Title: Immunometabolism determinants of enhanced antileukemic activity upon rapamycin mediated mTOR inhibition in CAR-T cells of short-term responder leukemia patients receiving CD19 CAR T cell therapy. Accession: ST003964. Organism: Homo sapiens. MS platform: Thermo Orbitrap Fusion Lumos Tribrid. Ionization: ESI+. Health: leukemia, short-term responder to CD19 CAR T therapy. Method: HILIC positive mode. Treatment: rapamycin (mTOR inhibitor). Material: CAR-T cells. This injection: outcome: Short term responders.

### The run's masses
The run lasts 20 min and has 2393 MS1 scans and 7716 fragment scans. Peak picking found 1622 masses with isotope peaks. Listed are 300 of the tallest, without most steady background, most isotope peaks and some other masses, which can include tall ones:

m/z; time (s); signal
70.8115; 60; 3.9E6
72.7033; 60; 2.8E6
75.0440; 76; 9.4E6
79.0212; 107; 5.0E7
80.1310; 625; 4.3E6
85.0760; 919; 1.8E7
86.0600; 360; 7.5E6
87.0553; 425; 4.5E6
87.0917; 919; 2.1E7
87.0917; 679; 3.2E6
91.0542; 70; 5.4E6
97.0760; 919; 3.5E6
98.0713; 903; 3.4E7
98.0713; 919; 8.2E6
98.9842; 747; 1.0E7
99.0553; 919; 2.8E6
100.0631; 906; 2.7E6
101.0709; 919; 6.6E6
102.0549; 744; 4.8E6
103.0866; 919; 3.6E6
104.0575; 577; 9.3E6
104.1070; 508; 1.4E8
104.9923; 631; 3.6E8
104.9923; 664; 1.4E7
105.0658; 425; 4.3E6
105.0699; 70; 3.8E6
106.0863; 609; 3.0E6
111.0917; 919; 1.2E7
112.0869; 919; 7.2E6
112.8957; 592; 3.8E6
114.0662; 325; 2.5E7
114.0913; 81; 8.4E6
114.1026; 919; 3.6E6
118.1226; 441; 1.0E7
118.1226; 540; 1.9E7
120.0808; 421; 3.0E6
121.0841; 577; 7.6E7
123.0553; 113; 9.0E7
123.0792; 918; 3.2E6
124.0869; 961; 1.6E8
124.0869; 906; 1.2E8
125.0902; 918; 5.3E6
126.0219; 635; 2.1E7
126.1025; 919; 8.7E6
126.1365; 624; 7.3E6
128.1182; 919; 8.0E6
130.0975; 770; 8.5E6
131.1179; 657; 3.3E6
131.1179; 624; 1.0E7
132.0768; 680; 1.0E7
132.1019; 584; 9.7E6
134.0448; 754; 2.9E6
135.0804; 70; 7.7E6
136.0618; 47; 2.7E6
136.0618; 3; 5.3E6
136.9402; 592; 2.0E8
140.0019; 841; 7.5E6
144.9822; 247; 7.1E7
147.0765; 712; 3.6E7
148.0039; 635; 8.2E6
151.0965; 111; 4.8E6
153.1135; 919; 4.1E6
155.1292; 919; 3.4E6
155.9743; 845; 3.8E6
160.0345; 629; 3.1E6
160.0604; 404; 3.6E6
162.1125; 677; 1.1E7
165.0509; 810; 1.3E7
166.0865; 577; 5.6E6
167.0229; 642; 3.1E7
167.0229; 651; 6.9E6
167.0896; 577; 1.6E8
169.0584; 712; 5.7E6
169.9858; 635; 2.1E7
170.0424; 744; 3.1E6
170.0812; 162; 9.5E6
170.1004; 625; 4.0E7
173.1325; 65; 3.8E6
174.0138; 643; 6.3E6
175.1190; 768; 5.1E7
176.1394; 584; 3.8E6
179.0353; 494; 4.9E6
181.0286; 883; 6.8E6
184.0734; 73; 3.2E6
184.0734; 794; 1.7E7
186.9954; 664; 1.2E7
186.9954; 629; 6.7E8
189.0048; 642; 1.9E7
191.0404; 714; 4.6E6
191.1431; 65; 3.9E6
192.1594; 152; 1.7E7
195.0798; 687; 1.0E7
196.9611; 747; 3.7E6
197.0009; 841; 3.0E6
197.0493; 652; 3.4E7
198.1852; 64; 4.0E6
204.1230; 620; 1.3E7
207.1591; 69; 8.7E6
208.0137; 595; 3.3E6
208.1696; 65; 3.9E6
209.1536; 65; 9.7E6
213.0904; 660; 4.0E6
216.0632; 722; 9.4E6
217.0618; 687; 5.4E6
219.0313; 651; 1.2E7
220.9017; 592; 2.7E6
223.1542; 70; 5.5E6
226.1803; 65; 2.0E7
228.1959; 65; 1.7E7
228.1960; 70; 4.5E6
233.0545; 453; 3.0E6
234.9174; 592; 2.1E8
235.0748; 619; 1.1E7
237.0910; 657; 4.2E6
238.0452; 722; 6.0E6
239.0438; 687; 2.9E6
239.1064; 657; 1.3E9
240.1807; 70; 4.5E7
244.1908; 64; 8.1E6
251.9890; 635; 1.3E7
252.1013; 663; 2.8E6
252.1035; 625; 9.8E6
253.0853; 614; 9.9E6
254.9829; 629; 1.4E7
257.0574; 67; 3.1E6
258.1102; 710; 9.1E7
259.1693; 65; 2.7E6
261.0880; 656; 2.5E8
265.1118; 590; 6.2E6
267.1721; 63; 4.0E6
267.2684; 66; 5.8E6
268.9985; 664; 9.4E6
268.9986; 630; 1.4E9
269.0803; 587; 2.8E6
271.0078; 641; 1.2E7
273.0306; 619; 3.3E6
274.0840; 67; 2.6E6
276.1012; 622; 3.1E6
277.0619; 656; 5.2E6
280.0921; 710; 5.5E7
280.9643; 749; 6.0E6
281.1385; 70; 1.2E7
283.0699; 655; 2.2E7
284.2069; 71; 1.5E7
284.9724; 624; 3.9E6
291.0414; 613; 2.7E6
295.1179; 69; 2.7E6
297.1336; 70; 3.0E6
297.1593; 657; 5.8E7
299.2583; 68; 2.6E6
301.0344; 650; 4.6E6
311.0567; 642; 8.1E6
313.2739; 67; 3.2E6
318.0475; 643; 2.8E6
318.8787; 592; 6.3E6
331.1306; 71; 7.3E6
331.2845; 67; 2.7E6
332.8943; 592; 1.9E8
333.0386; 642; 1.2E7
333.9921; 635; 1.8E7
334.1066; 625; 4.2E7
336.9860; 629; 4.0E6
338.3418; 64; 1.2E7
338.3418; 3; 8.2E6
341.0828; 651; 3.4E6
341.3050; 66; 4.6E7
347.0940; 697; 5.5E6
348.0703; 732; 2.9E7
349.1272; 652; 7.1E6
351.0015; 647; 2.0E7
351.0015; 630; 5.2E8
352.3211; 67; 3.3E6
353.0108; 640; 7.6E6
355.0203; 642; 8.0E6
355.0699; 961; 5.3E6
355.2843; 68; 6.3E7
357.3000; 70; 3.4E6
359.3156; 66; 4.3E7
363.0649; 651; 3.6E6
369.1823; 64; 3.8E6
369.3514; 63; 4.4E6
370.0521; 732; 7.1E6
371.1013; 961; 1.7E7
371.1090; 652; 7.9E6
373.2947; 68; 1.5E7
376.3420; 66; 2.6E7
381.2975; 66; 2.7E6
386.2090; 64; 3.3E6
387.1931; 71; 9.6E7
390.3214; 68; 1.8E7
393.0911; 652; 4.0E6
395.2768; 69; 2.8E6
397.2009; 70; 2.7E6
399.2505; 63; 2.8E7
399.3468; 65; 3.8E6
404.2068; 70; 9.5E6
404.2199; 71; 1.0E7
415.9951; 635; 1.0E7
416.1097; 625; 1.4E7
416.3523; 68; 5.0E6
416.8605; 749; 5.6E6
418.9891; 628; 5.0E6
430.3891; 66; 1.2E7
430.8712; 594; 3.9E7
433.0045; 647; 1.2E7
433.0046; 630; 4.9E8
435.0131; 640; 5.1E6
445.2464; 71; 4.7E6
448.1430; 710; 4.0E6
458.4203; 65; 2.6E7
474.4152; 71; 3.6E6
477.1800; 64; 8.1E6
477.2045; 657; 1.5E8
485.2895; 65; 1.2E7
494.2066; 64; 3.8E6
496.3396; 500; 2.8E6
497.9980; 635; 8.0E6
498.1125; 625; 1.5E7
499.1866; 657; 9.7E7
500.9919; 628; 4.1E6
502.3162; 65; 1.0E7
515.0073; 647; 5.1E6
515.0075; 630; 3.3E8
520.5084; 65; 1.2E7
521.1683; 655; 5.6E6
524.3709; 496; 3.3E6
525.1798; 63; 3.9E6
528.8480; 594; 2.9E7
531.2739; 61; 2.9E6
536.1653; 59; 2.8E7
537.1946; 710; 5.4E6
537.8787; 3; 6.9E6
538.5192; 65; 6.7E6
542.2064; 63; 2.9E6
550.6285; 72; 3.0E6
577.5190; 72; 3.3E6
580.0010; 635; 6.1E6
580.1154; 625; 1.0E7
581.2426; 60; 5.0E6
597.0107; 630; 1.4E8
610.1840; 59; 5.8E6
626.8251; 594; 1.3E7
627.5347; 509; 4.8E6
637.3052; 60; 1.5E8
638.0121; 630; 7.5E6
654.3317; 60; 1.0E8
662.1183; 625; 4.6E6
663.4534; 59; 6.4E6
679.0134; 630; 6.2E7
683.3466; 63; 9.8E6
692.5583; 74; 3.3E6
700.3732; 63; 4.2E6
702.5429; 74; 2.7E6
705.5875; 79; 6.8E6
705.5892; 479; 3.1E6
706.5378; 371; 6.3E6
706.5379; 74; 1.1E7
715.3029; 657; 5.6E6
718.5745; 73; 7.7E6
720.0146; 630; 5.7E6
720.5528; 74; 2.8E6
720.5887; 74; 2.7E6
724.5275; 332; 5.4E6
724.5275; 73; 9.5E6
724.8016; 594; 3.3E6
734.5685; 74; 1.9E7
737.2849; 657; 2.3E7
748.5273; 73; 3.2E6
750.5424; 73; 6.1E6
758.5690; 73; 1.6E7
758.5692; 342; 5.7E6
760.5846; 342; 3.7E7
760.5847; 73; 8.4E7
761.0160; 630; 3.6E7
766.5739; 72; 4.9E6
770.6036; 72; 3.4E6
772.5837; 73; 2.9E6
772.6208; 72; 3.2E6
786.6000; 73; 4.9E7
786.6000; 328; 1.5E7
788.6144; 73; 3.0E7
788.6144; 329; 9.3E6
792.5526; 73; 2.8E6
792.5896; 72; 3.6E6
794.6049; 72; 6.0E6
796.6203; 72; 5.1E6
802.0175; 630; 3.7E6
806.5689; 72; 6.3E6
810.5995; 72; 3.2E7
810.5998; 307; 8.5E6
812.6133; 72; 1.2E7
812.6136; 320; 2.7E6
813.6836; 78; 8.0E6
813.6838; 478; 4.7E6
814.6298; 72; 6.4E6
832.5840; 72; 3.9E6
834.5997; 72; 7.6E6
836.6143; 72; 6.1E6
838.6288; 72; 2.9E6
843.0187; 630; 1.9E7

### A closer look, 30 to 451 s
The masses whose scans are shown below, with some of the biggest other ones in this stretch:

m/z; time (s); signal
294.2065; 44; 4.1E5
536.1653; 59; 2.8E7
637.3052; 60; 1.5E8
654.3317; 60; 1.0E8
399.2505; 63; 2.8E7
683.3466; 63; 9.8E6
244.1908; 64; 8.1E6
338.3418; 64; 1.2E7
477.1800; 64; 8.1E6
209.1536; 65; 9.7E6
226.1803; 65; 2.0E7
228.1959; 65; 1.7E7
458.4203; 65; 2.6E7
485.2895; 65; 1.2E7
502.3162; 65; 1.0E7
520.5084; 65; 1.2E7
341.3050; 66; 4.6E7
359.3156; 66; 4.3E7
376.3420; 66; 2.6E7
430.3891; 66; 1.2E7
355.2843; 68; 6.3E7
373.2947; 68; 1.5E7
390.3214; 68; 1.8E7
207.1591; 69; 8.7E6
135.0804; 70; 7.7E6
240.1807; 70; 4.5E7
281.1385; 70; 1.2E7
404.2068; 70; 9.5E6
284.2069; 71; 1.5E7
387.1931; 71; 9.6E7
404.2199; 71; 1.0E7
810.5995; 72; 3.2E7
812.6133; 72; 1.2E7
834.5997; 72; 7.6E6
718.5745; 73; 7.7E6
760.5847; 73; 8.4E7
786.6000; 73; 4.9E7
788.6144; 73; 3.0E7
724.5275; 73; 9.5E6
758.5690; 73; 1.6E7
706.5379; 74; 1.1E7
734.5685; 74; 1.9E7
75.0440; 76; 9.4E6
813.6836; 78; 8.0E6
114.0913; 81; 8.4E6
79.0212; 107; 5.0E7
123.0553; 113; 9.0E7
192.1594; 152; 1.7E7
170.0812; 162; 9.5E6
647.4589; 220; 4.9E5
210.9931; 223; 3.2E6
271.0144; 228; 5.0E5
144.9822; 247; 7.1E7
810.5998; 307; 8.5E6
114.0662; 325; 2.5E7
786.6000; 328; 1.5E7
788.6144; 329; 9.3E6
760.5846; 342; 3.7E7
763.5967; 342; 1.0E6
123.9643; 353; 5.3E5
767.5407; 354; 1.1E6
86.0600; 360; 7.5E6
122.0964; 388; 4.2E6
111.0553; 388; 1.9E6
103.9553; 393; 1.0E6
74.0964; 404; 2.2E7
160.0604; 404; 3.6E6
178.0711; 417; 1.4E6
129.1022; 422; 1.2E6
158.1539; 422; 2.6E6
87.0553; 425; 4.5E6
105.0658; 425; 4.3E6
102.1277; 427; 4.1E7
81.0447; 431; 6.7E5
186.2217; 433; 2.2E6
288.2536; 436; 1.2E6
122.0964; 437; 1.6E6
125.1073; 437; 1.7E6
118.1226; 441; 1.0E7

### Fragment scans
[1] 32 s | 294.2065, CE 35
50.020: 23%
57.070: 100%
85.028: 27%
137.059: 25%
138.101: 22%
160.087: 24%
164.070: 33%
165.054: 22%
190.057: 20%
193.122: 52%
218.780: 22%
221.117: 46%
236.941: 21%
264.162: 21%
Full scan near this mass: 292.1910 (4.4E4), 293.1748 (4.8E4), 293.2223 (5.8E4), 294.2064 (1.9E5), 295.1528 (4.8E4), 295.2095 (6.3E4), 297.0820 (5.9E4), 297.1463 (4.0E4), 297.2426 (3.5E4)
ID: Composition C17H28NO3+; not identified further. (p = 0.97).
Annotated peaks: 57.070 = C4H9+; 85.028 = C4H5O2+; 137.059 = C8H9O2+ loss of C9H19NO; 160.087 = C11H12O+•; 164.070 = C9H10NO2+ loss of C8H18O; 165.054 = C9H9O3+ loss of C8H19N; 193.122 = C12H17O2+ loss of C5H11NO; 221.117 = C13H17O3+ loss of C4H11N

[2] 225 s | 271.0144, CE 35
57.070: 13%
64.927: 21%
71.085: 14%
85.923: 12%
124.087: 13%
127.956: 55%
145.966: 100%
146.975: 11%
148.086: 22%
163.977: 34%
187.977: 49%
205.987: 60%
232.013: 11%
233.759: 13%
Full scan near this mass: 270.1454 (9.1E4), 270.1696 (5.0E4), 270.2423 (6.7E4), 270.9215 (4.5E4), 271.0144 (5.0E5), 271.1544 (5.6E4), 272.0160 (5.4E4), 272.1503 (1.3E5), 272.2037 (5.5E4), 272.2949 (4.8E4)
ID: Reads as inorganic or metal-containing ion. (p = 0.80)

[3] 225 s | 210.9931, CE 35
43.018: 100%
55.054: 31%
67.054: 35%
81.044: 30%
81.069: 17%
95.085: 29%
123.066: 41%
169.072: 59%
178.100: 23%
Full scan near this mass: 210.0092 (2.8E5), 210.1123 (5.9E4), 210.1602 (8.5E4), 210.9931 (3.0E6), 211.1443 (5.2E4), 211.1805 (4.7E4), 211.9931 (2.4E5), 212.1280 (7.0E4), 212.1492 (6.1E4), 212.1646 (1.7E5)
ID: No confident match or formula.

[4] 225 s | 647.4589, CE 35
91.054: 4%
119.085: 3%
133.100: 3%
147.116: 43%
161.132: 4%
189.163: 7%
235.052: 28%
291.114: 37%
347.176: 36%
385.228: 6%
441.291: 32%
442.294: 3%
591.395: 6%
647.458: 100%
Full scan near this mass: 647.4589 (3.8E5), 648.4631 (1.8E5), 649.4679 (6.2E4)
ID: Tentatively Irgafos 168, CC(C)(C)c1ccc(OP(Oc2ccc(C(C)(C)C)cc2C(C)(C)C)Oc2ccc(C(C)(C)C)cc2C(C)(C)C)c(C(C)(C)C)c1 or a related isomer (C42H63O3P, [M+H]+). (p = 0.62). Class: Benzene and substituted derivatives.
Candidates for C42H63O3P [M+H]+, with the chance of each: Irgafos 168, CC(C)(C)c1ccc(OP(Oc2ccc(C(C)(C)C)cc2C(C)(C)C)Oc2ccc(C(C)(C)C)cc2C(C)(C)C)c(C(C)(C)C)c1 43%; tris(3,5-ditert-butylphenyl) phosphite, CC(C)(C)c1cc(OP(Oc2cc(C(C)(C)C)cc(C(C)(C)C)c2)Oc2cc(C(C)(C)C)cc(C(C)(C)C)c2)cc(C(C)(C)C)c1 4%; other 53%
Annotated peaks: 91.054 = C7H7+; 119.085 = C9H11+; 133.100 = C10H13+; 147.116 = C11H15+; 161.132 = C12H17+; 189.163 = C14H21+; 235.052 = C12H12O3P+; 291.114 = C16H20O3P+; 347.176 = C20H28O3P+; 591.395 = C38H56O3P+ loss of C4H8; 647.458 = C42H64O3P+ precursor

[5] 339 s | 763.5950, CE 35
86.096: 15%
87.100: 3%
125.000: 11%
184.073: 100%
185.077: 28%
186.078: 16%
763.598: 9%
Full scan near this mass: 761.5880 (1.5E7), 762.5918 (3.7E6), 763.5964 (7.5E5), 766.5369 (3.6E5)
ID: Ion formula probably C41H84N2O8P+. (p = 0.68).
Annotated peaks: 86.096 = C5H12N+; 125.000 = C2H6O4P+; 184.073 = C5H15NO4P+; 763.598 = C41H84N2O8P+ precursor

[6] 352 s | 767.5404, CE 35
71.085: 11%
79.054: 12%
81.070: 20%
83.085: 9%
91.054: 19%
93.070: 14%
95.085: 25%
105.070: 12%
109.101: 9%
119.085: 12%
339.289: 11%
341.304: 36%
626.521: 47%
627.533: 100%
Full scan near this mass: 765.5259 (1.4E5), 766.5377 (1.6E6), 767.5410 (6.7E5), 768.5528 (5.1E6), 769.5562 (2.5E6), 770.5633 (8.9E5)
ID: Composition C43H77NO8P+; not identified further. The selected precursor is its M+1 isotope peak. (p = 0.98)

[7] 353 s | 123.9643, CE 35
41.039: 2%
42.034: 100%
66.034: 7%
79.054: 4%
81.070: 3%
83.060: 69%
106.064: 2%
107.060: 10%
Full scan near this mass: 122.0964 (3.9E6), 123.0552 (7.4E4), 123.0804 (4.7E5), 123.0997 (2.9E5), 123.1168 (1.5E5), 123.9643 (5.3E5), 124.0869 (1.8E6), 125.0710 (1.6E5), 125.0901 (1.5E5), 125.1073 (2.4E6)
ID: Unknown. The spectrum may be mixed.

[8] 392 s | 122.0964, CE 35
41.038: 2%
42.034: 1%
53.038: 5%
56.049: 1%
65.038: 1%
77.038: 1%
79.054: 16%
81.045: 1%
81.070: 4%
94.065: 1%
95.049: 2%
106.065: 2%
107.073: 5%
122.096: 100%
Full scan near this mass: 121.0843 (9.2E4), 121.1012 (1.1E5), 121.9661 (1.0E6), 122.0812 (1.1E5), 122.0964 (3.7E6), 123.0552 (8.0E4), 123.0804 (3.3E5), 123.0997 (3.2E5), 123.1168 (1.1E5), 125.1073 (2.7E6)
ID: [M+H]+ of C8H11N; best candidate, uncertain: 2,4,6-Trimethylpyridine, Cc1cc(C)nc(C)c1. (p = 0.51). Class: Pyridines and derivatives.
Candidates for C8H11N [M+H]+, with the chance of each: 2,4,6-Trimethylpyridine, Cc1cc(C)nc(C)c1 51%; 2,3,6-trimethylpyridine, Cc1ccc(C)c(C)n1 6%; other 43%
Annotated peaks: 41.038 = C3H5+ loss of C5H7N; 42.034 = C2H4N+ loss of C6H8; 53.038 = C4H5+ loss of C4H7N; 56.049 = C3H6N+ loss of C5H6; 65.038 = C5H5+ loss of C3H7N; 77.038 = C6H5+ loss of C2H7N; 79.054 = C6H7+ loss of C2H5N; 81.070 = C6H9+ loss of C2H3N; 94.065 = C6H8N+ loss of C2H4; 106.065 = C7H8N+ loss of CH4; 107.073 = C7H9N+•; 122.096 = C8H12N+ precursor

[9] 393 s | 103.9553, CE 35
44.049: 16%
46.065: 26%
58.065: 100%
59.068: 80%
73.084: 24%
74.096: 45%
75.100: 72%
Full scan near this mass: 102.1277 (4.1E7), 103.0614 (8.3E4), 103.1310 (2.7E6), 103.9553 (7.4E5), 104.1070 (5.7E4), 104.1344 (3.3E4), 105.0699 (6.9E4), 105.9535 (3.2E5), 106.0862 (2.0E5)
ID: Not annotated.

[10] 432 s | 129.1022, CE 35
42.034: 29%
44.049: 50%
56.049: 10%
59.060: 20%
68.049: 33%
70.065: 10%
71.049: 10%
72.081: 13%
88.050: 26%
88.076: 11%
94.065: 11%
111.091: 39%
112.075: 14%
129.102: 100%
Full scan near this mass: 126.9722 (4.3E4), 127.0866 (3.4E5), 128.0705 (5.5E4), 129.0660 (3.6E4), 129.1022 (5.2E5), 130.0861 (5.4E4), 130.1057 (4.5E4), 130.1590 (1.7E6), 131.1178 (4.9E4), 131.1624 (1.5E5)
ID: Composition C6H13N2O+; not identified further. (p = 0.94).
Annotated peaks: 42.034 = C2H4N+ loss of C4H9NO; 44.049 = C2H6N+ loss of C4H7NO; 56.049 = C3H6N+ loss of C3H7NO; 59.060 = C2H7N2+ loss of C4H6O; 68.049 = C4H6N+ loss of C2H7NO; 70.065 = C4H8N+ loss of C2H5NO; 71.049 = C4H7O+ loss of C2H6N2; 72.081 = C4H10N+ loss of C2H3NO; 88.076 = C4H10NO+ loss of C2H3N; 94.065 = C6H8N+ loss of H2O + NH3; 111.091 = C6H11N2+ loss of H2O; 112.075 = C6H10NO+ loss of NH3; 129.102 = C6H13N2O+ precursor

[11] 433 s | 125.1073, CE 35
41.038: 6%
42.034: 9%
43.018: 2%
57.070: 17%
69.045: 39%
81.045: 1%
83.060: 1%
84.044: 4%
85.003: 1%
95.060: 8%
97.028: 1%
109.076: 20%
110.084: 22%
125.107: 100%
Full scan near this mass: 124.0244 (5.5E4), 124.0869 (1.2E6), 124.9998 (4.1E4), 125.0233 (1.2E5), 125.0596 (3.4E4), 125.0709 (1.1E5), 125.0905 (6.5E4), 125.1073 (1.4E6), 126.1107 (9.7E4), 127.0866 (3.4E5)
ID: Composition C7H13N2+; not identified further. (p = 1.00).
Annotated peaks: 41.038 = C3H5+ loss of C4H8N2; 42.034 = C2H4N+ loss of C5H9N; 57.070 = C4H9+ loss of C3H4N2; 69.045 = C3H5N2+ loss of C4H8; 95.060 = C5H7N2+ loss of C2H6; 109.076 = C6H9N2+ loss of CH4; 125.107 = C7H13N2+ precursor

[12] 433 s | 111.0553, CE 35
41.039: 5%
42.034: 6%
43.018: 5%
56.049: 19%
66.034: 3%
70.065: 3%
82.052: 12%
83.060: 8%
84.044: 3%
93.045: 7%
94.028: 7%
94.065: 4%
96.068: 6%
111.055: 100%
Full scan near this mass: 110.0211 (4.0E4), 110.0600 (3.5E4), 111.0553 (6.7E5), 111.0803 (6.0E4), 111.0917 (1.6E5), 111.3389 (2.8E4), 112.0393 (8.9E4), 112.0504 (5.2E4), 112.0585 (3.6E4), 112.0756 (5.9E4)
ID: Composition C5H7N2O+; not identified further. May be an in-source fragment. (p = 1.00).
Annotated peaks: 41.039 = C3H5+ loss of C2H2N2O; 42.034 = C2H4N+ loss of C3H3NO; 43.018 = C2H3O+ loss of C3H4N2; 56.049 = C3H6N+ loss of C2HNO; 66.034 = C4H4N+ loss of CH3NO; 83.060 = C4H7N2+ loss of CO; 84.044 = C4H6NO+ loss of HCN; 93.045 = C5H5N2+ loss of H2O; 94.028 = C5H4NO+ loss of NH3; 111.055 = C5H7N2O+ precursor

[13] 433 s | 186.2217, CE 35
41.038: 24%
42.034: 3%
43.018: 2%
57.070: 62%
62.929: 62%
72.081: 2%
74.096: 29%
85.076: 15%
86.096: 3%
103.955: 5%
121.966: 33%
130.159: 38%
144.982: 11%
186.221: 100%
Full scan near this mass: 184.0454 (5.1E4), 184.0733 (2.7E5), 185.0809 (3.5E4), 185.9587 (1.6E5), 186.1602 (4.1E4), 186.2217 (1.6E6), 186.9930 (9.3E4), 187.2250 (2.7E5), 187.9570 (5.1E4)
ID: Composition C12H28N+; not identified further. (p = 1.00).
Annotated peaks: 41.038 = C3H5+; 57.070 = C4H9+ loss of C8H19N; 74.096 = C4H12N+ loss of C8H16; 86.096 = C5H12N+ loss of C7H16; 130.159 = C8H20N+ loss of C4H8; 186.221 = C12H28N+ precursor

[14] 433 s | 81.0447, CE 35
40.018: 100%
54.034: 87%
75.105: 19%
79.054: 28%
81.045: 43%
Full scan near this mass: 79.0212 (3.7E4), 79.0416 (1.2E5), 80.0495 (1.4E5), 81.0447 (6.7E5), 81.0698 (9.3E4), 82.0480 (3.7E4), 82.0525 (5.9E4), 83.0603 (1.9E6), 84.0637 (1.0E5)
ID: Composition C4H5N2+; not identified further. (p = 1.00).
Annotated peaks: 40.018 = C2H2N+ loss of C2H3N; 54.034 = C3H4N+ loss of HCN; 81.045 = C4H5N2+ precursor

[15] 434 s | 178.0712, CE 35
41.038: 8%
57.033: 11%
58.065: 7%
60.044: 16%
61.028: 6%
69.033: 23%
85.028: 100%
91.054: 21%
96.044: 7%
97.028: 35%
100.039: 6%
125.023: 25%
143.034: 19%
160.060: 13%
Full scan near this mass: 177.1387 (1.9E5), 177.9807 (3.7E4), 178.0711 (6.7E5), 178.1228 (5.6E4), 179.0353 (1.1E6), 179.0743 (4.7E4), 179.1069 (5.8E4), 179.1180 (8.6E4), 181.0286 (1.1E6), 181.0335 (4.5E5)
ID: Composition C6H12NO5+; not identified further. (p = 0.98).
Annotated peaks: 41.038 = C3H5+ loss of C3H7NO5; 57.033 = C3H5O+ loss of C3H7NO4; 58.065 = C3H8N+ loss of C3H4O5; 60.044 = C2H6NO+ loss of C4H6O4; 61.028 = C2H5O2+ loss of C4H7NO3; 69.033 = C4H5O+ loss of C2H7NO4; 85.028 = C4H5O2+ loss of C2H7NO3; 96.044 = C5H6NO+; 97.028 = C5H5O2+; 100.039 = C4H6NO2+ loss of C2H6O3; 125.023 = C6H5O3+ loss of 2 H2O + NH3; 143.034 = C6H7O4+ loss of H2O + NH3; 160.060 = C6H10NO4+ loss of H2O

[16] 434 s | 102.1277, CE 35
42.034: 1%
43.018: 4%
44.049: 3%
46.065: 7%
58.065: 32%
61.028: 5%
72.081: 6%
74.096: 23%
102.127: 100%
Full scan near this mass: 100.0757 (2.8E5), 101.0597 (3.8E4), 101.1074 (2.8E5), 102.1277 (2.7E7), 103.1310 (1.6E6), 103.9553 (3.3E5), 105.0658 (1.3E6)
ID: Composition C6H16N+; not identified further. (p = 1.00).
Annotated peaks: 44.049 = C2H6N+ loss of C4H10; 46.065 = C2H8N+ loss of C4H8; 58.065 = C3H8N+ loss of C3H8; 72.081 = C4H10N+ loss of C2H6; 74.096 = C4H12N+ loss of C2H4; 102.127 = C6H16N+ precursor

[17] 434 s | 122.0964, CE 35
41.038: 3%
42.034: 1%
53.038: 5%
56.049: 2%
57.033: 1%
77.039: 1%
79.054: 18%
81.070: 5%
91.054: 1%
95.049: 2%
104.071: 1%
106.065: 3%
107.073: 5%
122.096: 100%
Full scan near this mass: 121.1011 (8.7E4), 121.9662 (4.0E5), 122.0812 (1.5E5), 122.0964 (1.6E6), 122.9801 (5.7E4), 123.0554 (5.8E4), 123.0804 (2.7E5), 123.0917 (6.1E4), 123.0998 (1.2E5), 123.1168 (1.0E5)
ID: Ion C8H12N+, likely [M+H]+ of C8H11N; structure open. (p = 0.96). Class: Pyridines and derivatives.
Candidates for C8H11N [M+H]+, with the chance of each: 2,4,6-Trimethylpyridine, Cc1cc(C)nc(C)c1 51%; 2,3,6-trimethylpyridine, Cc1ccc(C)c(C)n1 6%; other 43%
Annotated peaks: 41.038 = C3H5+ loss of C5H7N; 42.034 = C2H4N+ loss of C6H8; 53.038 = C4H5+ loss of C4H7N; 56.049 = C3H6N+ loss of C5H6; 77.039 = C6H5+ loss of C2H7N; 79.054 = C6H7+ loss of C2H5N; 81.070 = C6H9+ loss of C2H3N; 91.054 = C7H7+ loss of CH5N; 106.065 = C7H8N+ loss of CH4; 107.073 = C7H9N+•; 122.096 = C8H12N+ precursor

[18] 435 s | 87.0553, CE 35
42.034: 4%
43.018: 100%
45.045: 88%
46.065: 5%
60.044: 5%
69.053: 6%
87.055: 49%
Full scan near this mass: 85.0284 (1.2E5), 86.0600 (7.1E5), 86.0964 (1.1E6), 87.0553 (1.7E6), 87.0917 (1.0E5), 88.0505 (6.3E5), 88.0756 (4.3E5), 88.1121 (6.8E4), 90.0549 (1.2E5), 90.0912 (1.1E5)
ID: Composition C3H7N2O+; not identified further. (p = 1.00).
Annotated peaks: 42.034 = C2H4N+ loss of CH3NO; 43.018 = C2H3O+ loss of CH4N2; 60.044 = C2H6NO+ loss of HCN; 87.055 = C3H7N2O+ precursor

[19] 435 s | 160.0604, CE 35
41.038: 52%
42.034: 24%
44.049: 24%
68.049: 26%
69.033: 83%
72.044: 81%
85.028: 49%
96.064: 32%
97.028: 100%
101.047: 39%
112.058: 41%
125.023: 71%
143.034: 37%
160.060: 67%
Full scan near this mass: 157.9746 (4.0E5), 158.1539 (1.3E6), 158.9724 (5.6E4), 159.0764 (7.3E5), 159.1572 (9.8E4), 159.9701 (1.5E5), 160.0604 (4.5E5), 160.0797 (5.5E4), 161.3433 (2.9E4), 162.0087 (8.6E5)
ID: Composition C6H10NO4+; not identified further. (p = 0.98).
Annotated peaks: 41.038 = C3H5+ loss of C3H5NO4; 42.034 = C2H4N+ loss of C4H6O4; 44.049 = C2H6N+ loss of C4H4O4; 68.049 = C4H6N+ loss of C2H4O4; 69.033 = C4H5O+ loss of C2H5NO3; 72.044 = C3H6NO+ loss of C3H4O3; 85.028 = C4H5O2+ loss of C2H5NO2; 97.028 = C5H5O2+ loss of CH5NO2; 125.023 = C6H5O3+ loss of H2O + NH3; 143.034 = C6H7O4+ loss of NH3; 160.060 = C6H10NO4+ precursor

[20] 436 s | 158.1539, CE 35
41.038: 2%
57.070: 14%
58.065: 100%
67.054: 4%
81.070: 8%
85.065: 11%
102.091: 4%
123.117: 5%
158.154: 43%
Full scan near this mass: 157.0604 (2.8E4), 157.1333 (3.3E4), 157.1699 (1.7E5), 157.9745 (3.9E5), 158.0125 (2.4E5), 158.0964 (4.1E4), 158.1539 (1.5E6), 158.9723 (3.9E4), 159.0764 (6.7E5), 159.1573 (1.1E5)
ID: Level 3: related to the [M+H]+ ion of 1,2,2,6,6-Pentamethylpiperidin-4-ol, CN1C(C)(C)CC(O)CC1(C)C, with -CH2 (-14.0157 Da). Ion C9H20NO+, neutral C9H19NO. Reads as one CH2 fewer (demethylated form or lower homolog).
Annotated peaks: 41.038 = C3H5+ loss of C6H15NO; 57.070 = C4H9+ loss of C5H11NO; 58.065 = C3H8N+ loss of C6H12O; 67.054 = C5H7+; 81.070 = C6H9+; 85.065 = C5H9O+ loss of C4H11N; 102.091 = C5H12NO+ loss of C4H8; 123.117 = C9H15+ loss of H2O + NH3; 158.154 = C9H20NO+ precursor

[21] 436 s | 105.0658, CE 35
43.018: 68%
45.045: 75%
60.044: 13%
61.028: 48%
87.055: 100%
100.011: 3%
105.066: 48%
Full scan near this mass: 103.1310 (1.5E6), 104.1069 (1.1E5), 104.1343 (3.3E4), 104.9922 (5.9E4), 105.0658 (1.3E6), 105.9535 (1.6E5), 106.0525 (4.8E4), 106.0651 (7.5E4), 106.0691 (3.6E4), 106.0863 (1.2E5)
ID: Ion C3H9N2O2+, likely [M+H]+ of C3H8N2O2; structure open. (p = 0.94).
Candidates for C3H8N2O2 [M+H]+, with the chance of each: 3-hydrazinylpropanoic acid, NNCCC(=O)O 7%; CN=NC(C)(O)O (in silico) 7%; other 86%
Annotated peaks: 43.018 = C2H3O+ loss of CH6N2O; 60.044 = C2H6NO+ loss of CH3NO; 61.028 = C2H5O2+ loss of CH4N2; 87.055 = C3H7N2O+ loss of H2O; 105.066 = C3H9N2O2+ precursor

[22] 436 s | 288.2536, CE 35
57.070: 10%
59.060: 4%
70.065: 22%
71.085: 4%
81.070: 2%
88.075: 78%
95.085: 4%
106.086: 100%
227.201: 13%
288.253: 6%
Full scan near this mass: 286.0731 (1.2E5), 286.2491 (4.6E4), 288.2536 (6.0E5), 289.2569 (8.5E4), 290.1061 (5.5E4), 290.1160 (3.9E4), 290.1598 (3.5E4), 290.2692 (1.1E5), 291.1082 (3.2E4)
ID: C16H33NO3, seen as [M+H]+. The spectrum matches Lauryl diethanolamide, CCCCCCCCCCCC(=O)N(CCO)CCO (MSI level 2). Branching and double-bond position are not determined by this spectrum.
Annotated peaks: 57.070 = C4H9+; 70.065 = C4H8N+; 71.085 = C5H11+; 81.070 = C6H9+; 88.075 = C4H10NO+; 95.085 = C7H11+; 106.086 = C4H12NO2+ loss of C12H22O; 227.201 = C14H27O2+ loss of C2H7NO; 288.253 = C16H34NO3+ precursor

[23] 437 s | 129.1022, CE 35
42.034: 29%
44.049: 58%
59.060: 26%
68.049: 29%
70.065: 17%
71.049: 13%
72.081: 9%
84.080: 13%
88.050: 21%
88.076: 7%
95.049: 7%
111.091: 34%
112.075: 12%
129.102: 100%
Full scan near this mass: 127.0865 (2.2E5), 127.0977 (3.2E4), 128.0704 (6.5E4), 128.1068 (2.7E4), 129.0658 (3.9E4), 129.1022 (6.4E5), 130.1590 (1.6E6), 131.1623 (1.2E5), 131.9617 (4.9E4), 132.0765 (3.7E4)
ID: Composition C6H13N2O+; not identified further. (p = 0.94).
Annotated peaks: 42.034 = C2H4N+ loss of C4H9NO; 44.049 = C2H6N+ loss of C4H7NO; 59.060 = C2H7N2+ loss of C4H6O; 68.049 = C4H6N+ loss of C2H7NO; 70.065 = C4H8N+ loss of C2H5NO; 71.049 = C4H7O+ loss of C2H6N2; 72.081 = C4H10N+ loss of C2H3NO; 84.080 = C5H10N+ loss of CH3NO; 88.076 = C4H10NO+ loss of C2H3N; 111.091 = C6H11N2+ loss of H2O; 112.075 = C6H10NO+ loss of NH3; 129.102 = C6H13N2O+ precursor

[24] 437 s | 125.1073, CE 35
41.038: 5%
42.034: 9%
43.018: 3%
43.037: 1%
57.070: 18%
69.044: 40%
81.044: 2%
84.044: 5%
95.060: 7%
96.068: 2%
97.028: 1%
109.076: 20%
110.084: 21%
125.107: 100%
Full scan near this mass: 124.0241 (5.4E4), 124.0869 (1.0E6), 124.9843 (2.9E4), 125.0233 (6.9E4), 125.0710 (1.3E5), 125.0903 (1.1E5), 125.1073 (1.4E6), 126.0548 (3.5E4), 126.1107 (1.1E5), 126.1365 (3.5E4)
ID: Composition C7H13N2+; not identified further. (p = 1.00). Class: Azoles.
Annotated peaks: 41.038 = C3H5+ loss of C4H8N2; 42.034 = C2H4N+ loss of C5H9N; 57.070 = C4H9+ loss of C3H4N2; 69.044 = C3H5N2+ loss of C4H8; 81.044 = C4H5N2+ loss of C3H8; 95.060 = C5H7N2+ loss of C2H6; 109.076 = C6H9N2+ loss of CH4; 125.107 = C7H13N2+ precursor

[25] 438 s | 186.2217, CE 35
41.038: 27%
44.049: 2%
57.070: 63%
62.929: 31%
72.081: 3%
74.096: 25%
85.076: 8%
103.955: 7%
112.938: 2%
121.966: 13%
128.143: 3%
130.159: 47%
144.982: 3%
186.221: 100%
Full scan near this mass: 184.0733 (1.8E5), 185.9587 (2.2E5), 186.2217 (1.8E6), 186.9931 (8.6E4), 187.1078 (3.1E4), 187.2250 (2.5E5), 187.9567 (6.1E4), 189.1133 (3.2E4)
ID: Composition C12H28N+; not identified further. (p = 1.00). Class: Organonitrogen compounds.
Annotated peaks: 41.038 = C3H5+; 57.070 = C4H9+ loss of C8H19N; 72.081 = C4H10N+ loss of C8H18; 74.096 = C4H12N+ loss of C8H16; 128.143 = C8H18N+ loss of C4H10; 130.159 = C8H20N+ loss of C4H8; 186.221 = C12H28N+ precursor

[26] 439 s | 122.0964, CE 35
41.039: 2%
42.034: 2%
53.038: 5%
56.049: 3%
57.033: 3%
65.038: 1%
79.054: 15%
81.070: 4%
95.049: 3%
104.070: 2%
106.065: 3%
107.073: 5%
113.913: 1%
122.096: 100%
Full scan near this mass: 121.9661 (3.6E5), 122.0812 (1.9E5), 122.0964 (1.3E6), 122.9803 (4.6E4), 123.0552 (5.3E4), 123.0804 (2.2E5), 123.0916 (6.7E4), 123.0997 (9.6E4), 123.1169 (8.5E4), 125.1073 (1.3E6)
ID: Ion C8H12N+, likely [M+H]+ of C8H11N; structure open. (p = 0.96).
Candidates for C8H11N [M+H]+, with the chance of each: 2,4,6-Trimethylpyridine, Cc1cc(C)nc(C)c1 51%; 2,3,6-trimethylpyridine, Cc1ccc(C)c(C)n1 6%; other 43%
Annotated peaks: 41.039 = C3H5+ loss of C5H7N; 42.034 = C2H4N+ loss of C6H8; 53.038 = C4H5+ loss of C4H7N; 56.049 = C3H6N+ loss of C5H6; 65.038 = C5H5+ loss of C3H7N; 79.054 = C6H7+ loss of C2H5N; 81.070 = C6H9+ loss of C2H3N; 106.065 = C7H8N+ loss of CH4; 107.073 = C7H9N+•; 122.096 = C8H12N+ precursor

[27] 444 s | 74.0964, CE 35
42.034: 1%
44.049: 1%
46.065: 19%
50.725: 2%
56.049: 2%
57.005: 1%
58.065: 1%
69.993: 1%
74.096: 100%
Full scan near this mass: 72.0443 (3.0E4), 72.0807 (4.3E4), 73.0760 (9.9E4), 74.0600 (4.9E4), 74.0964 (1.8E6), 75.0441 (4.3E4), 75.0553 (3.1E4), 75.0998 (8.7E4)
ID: Composition C4H12N+; not identified further. May be an in-source fragment. (p = 1.00).
Annotated peaks: 44.049 = C2H6N+ loss of C2H6; 46.065 = C2H8N+ loss of C2H4; 58.065 = C3H8N+ loss of CH4; 74.096 = C4H12N+ precursor

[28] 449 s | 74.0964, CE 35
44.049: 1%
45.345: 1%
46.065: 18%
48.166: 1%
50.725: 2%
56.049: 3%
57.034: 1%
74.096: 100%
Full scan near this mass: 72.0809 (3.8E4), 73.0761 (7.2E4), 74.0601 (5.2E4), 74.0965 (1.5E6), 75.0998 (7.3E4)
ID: Composition C4H12N+; not identified further. (p = 1.00). Class: Organonitrogen compounds. May be an in-source fragment.
Annotated peaks: 44.049 = C2H6N+ loss of C2H6; 46.065 = C2H8N+ loss of C2H4; 74.096 = C4H12N+ precursor

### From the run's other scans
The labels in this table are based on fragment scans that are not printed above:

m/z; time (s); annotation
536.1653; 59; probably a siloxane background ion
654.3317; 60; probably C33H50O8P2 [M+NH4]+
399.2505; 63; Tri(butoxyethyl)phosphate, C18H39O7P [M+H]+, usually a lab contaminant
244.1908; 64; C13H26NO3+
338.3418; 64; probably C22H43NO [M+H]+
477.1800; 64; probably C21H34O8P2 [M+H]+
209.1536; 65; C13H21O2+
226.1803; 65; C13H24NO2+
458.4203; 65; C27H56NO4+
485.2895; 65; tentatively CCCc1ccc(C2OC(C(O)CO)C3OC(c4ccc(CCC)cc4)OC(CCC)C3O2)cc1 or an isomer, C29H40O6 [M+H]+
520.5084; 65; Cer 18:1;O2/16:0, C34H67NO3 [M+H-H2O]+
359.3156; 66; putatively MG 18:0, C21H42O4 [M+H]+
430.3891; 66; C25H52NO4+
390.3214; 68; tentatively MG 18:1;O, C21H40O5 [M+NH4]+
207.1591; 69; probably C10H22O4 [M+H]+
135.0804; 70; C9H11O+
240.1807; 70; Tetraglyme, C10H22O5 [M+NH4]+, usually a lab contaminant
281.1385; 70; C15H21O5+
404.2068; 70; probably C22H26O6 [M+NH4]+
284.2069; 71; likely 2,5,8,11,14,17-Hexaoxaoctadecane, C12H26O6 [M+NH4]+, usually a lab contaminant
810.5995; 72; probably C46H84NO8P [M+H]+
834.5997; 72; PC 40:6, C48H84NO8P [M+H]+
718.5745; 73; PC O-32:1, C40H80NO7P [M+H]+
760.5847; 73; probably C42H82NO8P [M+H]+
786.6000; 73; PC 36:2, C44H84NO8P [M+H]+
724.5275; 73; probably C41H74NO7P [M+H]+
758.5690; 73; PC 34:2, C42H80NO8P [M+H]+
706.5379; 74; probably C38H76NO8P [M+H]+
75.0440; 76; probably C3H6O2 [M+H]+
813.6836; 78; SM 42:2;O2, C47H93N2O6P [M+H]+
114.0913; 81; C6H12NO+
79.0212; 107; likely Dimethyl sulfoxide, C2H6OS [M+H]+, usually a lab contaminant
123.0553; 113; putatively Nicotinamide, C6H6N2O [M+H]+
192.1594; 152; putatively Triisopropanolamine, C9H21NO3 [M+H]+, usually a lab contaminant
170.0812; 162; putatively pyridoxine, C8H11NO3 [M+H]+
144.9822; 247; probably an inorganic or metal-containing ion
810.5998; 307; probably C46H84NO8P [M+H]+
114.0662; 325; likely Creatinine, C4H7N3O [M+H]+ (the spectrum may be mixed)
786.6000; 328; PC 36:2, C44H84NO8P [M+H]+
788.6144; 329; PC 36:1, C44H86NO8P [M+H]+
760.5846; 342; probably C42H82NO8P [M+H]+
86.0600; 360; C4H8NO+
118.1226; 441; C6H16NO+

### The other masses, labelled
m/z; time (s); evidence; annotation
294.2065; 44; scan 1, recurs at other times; C17H28NO3+ (perhaps background, or a peak's tail)
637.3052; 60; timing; probably [M+H]+ of the molecule that gives 654.3317 (C33H50O8P2)
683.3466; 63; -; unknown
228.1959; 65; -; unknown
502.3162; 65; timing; probably [M+NH4]+ of the molecule that gives 485.2895 (C29H40O6)
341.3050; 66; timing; probably [M+H-H2O]+ of the molecule that gives 359.3156 (putatively MG 18:0)
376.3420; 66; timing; probably [M+NH4]+ of the molecule that gives 359.3156 (putatively MG 18:0)
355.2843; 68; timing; probably [M+H-H2O]+ of the molecule that gives 390.3214 (tentatively MG 18:1;O)
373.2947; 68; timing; probably [M+H]+ of the molecule that gives 390.3214 (tentatively MG 18:1;O)
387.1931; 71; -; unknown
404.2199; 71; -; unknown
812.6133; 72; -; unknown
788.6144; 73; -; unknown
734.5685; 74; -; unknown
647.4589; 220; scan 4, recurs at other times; tentatively Irgafos 168 or an isomer, C42H63O3P [M+H]+, usually a lab contaminant (perhaps background, or a peak's tail)
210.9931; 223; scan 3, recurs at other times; unknown (perhaps background, or a peak's tail)
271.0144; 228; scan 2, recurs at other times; probably an inorganic or metal-containing ion (perhaps background, or a peak's tail)
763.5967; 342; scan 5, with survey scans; probably an isotope peak of 760.5846, and not the ion that its scan alone suggests
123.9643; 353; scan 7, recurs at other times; unknown (perhaps background, or a peak's tail)
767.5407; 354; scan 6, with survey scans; probably an isotope peak of 766.5374
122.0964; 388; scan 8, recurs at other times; tentatively 2,4,6-Trimethylpyridine, C8H11N [M+H]+, usually a lab contaminant (perhaps background, or a peak's tail)
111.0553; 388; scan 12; C5H7N2O+
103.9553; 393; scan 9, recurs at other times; unknown (perhaps background, or a peak's tail)
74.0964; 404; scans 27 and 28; C4H12N+
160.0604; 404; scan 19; C6H10NO4+
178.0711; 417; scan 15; C6H12NO5+
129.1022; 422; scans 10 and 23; C6H13N2O+
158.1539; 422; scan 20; probably C9H19NO [M+H]+
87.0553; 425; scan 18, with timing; probably [M+H-H2O]+ of the molecule that gives 105.0658 (C3H8N2O2)
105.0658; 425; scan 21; probably C3H8N2O2 [M+H]+
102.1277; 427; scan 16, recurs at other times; C6H16N+ (perhaps background, or a peak's tail)
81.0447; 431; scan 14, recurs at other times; C4H5N2+ (perhaps background, or a peak's tail)
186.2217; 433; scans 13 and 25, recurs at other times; C12H28N+ (perhaps background, or a peak's tail)
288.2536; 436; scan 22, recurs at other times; putatively Lauryl diethanolamide or an isomer, C16H33NO3 [M+H]+, usually a lab contaminant (perhaps background, or a peak's tail)
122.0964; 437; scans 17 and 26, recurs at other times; probably C8H11N [M+H]+ (perhaps background, or a peak's tail)
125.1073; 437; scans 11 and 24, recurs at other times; C7H13N2+ (perhaps background, or a peak's tail)

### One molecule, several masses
- At 60 s, 2 masses probably come from one molecule, C33H50O8P2: 654.3317 [M+NH4]+ and 637.3052 [M+H]+.
- At 65 s, 2 masses probably come from one molecule, tentatively CCCc1ccc(C2OC(C(O)CO)C3OC(c4ccc(CCC)cc4)OC(CCC)C3O2)cc1 or an isomer (C29H40O6): 485.2895 [M+H]+ and 502.3162 [M+NH4]+.
- At 66 s, 3 masses probably come from one molecule, putatively MG 18:0 (C21H42O4): 359.3156 [M+H]+, 376.3420 [M+NH4]+ and 341.3050 [M+H-H2O]+.
- At 68 s, 3 masses probably come from one molecule, tentatively MG 18:1;O (C21H40O5): 390.3214 [M+NH4]+, 373.2947 [M+H]+ and 355.2843 [M+H-H2O]+.
- At 425 s, 2 masses probably come from one molecule, C3H8N2O2: 105.0658 [M+H]+ and 87.0553 [M+H-H2O]+.